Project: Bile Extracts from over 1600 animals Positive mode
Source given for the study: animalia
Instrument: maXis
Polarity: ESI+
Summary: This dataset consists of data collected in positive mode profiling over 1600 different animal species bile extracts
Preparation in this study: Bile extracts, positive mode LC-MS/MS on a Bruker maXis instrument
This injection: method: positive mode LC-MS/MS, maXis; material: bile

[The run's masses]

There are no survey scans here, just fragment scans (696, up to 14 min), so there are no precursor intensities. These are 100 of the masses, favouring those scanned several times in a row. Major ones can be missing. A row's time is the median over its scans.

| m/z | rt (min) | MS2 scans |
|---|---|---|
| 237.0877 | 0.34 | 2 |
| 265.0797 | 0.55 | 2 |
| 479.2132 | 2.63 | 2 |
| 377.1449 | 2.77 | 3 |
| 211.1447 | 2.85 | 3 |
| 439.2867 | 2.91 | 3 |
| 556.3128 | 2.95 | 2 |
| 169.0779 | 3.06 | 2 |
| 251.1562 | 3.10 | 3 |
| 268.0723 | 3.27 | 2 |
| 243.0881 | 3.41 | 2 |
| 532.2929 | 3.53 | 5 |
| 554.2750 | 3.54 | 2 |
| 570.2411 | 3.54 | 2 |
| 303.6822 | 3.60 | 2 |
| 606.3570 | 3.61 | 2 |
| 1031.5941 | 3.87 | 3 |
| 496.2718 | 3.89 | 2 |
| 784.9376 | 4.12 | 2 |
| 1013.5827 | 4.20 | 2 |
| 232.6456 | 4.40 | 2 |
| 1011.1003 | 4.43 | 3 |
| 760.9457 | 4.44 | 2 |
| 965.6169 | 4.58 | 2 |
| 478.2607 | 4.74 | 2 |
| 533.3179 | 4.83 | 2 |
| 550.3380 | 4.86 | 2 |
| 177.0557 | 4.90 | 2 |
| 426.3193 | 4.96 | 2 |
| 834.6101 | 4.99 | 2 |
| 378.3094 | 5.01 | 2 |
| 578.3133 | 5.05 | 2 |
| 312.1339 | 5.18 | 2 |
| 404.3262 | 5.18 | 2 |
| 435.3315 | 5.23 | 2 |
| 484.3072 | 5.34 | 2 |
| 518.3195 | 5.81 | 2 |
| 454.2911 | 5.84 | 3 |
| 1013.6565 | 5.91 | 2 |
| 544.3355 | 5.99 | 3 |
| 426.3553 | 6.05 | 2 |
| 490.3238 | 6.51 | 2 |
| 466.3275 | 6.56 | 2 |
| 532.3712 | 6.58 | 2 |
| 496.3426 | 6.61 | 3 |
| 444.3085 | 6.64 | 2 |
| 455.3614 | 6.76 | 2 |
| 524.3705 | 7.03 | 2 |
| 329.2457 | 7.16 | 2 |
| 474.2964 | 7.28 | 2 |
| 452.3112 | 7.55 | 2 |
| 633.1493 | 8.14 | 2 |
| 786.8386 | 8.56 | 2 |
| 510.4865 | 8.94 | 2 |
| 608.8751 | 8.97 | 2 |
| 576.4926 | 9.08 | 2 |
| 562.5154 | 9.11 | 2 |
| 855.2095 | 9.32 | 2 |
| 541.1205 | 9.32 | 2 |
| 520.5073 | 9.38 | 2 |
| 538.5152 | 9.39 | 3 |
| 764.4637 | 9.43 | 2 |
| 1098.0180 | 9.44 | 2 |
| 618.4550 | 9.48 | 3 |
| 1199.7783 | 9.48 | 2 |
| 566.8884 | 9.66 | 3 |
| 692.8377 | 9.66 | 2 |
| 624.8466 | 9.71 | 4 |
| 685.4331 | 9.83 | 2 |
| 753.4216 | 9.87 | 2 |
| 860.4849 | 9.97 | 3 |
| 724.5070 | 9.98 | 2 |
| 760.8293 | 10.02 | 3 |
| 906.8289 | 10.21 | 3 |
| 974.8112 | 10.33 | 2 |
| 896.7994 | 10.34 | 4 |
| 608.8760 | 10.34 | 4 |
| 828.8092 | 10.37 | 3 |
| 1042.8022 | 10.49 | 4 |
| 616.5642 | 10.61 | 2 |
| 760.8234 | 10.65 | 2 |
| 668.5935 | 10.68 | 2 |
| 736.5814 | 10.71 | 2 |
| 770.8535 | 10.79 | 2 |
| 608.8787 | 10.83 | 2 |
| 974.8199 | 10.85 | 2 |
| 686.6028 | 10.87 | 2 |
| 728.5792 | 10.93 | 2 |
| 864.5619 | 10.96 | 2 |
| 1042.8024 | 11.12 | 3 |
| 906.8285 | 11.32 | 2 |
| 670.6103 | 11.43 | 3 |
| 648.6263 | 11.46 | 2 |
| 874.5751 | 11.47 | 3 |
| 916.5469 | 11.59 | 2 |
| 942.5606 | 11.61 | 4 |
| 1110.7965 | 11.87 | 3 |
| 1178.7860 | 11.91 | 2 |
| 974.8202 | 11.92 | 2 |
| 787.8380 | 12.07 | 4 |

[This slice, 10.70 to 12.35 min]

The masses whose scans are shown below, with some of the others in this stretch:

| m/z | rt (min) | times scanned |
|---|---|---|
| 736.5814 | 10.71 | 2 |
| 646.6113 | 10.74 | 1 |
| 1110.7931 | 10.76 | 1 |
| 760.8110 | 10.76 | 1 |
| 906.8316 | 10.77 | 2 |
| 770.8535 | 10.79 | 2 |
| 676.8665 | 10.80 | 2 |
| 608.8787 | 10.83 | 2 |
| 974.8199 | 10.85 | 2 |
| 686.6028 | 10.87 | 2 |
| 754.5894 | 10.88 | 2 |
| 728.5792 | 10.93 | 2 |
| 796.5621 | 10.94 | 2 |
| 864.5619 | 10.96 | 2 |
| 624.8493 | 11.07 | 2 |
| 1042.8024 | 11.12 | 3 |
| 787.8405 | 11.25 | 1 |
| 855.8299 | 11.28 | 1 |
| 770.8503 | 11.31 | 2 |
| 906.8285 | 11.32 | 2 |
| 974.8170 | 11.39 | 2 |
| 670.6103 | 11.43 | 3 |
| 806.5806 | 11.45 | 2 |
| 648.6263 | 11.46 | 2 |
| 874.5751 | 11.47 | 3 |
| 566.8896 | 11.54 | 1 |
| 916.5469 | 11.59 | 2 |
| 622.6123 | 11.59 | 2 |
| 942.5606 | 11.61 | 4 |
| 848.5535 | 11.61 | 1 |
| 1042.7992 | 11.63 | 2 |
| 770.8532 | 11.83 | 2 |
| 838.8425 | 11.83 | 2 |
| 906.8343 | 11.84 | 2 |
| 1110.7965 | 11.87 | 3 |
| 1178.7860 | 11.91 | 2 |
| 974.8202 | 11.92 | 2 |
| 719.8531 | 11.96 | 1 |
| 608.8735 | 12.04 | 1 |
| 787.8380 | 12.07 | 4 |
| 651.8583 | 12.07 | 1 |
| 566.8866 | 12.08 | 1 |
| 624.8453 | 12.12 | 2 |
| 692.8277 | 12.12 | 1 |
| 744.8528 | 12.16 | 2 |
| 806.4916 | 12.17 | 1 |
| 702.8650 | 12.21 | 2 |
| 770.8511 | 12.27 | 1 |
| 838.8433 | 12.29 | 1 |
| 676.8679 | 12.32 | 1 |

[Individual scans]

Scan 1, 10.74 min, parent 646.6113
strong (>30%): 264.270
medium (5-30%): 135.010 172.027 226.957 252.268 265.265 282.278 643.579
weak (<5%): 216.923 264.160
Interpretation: The fragments point to ceramide: Cer 18:1;O2/24:2, C42H79NO3, [M+H]+.
Annotated peaks: m/z 252.268 C17H34N+; m/z 264.270 C18H34N+; m/z 282.278 C18H36NO+

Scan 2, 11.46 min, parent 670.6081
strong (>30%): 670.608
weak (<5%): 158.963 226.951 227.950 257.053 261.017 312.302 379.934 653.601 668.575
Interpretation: Composition C42H81NNaO3+; not identified further. This ion alone may not settle the call.

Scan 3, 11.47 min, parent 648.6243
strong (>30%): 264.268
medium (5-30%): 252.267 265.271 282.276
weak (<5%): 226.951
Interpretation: Tentatively the lipid Cer 42:2;O2 (C42H81NO3, [M+H]+).
Annotated peaks: m/z 252.267 C17H34N+; m/z 264.268 C18H34N+

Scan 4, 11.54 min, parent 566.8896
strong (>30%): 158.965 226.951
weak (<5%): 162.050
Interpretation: Reads as salt cluster ion.

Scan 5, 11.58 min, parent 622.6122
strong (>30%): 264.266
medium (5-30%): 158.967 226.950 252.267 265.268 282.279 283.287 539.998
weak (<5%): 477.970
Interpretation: Fragments are those of a ceramide. Mass fits Cer 18:1;O2/22:0, C40H79NO3, as [M+H]+.
Annotated peaks: m/z 282.279 C18H36NO+

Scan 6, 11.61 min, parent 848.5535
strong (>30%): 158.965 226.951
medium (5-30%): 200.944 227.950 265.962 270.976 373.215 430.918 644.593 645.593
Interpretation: Best ion formula, uncertain: C46H84KNO8P+. This ion alone may not settle the call.

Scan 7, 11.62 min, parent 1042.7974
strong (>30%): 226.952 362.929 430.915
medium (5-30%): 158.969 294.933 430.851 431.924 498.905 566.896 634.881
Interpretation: Reads as salt cluster ion.

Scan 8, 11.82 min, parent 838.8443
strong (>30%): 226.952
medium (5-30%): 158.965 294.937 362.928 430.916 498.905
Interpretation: Reads as salt cluster ion.

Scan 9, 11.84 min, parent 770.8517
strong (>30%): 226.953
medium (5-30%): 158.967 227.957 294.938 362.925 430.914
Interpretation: Reads as salt cluster ion. A better scan would help confirm this.

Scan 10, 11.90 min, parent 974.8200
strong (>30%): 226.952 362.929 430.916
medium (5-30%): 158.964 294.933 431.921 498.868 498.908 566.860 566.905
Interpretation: Reads as salt cluster ion.

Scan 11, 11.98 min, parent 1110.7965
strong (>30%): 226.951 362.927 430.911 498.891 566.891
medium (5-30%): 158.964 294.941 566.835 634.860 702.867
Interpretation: Probably not a sample metabolite as such: salt cluster ion, C16H12O28F6Na15+.

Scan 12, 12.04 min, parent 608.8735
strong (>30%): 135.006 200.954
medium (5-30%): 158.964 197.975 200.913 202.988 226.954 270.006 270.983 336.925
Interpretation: Reads as inorganic or metal-containing ion.

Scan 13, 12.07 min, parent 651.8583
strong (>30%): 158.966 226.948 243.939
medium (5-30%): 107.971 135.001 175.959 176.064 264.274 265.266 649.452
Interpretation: Reads as inorganic or metal-containing ion. A better scan would help confirm this.

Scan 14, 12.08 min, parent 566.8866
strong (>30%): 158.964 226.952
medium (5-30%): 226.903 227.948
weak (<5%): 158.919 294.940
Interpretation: Reads as salt cluster ion.

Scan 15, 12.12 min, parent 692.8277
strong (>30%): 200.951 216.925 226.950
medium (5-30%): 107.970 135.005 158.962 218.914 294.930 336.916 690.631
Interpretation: Reads as inorganic or metal-containing ion.

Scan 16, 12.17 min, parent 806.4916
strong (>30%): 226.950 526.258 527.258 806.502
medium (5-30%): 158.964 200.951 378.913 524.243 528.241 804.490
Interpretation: Tentatively the lipid PS 36:4 (C42H74NO10P, [M+Na]+).

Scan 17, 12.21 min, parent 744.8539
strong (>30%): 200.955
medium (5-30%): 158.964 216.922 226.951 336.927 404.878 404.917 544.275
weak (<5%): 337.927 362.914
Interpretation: Probably not a sample metabolite as such: salt cluster ion, C8H13O22PNa11+.

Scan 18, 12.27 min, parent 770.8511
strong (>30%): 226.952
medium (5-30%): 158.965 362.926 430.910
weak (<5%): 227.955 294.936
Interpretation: Reads as salt cluster ion. A better scan would help confirm this.

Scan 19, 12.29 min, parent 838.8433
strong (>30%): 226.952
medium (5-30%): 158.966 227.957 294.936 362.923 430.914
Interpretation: Reads as salt cluster ion.

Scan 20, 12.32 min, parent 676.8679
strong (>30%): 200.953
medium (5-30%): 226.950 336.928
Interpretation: Reads as inorganic or metal-containing ion.

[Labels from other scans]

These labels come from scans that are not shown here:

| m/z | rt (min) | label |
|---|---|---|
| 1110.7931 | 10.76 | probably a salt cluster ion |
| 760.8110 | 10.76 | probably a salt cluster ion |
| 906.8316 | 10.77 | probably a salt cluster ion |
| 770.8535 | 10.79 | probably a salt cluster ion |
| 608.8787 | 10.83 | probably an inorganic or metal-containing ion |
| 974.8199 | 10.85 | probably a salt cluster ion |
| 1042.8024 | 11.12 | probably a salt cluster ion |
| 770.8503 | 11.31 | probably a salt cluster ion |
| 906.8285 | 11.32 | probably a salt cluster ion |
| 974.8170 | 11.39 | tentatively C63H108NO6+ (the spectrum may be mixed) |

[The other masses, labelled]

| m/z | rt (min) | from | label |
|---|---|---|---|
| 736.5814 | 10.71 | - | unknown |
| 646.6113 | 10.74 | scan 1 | Cer 18:1;O2/24:2, C42H79NO3 [M+H]+ |
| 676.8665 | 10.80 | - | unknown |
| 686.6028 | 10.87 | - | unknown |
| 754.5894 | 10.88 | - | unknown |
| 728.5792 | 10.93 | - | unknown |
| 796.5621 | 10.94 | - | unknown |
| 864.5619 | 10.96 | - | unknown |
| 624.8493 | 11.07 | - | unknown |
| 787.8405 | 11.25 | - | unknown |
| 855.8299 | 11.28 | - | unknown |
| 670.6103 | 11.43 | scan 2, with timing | probably [M+Na]+ of the molecule that gives 648.6263 (tentatively Cer 42:2;O2) |
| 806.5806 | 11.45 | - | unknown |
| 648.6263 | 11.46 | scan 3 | tentatively Cer 42:2;O2, C42H81NO3 [M+H]+ |
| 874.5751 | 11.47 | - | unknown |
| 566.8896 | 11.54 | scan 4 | probably a salt cluster ion |
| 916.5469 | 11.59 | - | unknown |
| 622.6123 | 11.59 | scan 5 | Cer 18:1;O2/22:0, C40H79NO3 [M+H]+ |
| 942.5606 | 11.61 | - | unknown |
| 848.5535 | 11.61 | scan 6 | tentatively C46H84KNO8P+ |
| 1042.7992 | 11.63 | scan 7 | probably a salt cluster ion |
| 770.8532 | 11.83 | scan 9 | probably a salt cluster ion |
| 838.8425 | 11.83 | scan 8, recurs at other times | probably a salt cluster ion (perhaps background, or a peak's tail) |
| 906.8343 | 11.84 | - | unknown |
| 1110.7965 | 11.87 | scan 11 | probably a salt cluster ion |
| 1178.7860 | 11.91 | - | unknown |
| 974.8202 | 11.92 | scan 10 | probably a salt cluster ion |
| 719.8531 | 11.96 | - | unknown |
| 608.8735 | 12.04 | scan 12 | probably an inorganic or metal-containing ion |
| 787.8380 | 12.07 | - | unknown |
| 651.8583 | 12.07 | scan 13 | probably an inorganic or metal-containing ion |
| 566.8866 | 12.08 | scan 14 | probably a salt cluster ion |
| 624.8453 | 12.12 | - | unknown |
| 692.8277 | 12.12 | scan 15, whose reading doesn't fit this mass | unknown |
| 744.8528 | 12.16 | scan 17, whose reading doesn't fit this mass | unknown |
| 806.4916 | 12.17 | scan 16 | tentatively PS 36:4, C42H74NO10P [M+Na]+ |
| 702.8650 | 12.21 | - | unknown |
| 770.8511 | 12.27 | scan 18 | probably a salt cluster ion |
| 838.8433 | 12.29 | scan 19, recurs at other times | probably a salt cluster ion (perhaps background, or a peak's tail) |
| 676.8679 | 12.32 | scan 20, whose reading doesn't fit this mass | unknown |

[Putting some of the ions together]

- At 11.46 min, 2 masses probably come from one molecule, tentatively Cer 42:2;O2 (C42H81NO3): 648.6263 [M+H]+ and 670.6103 [M+Na]+.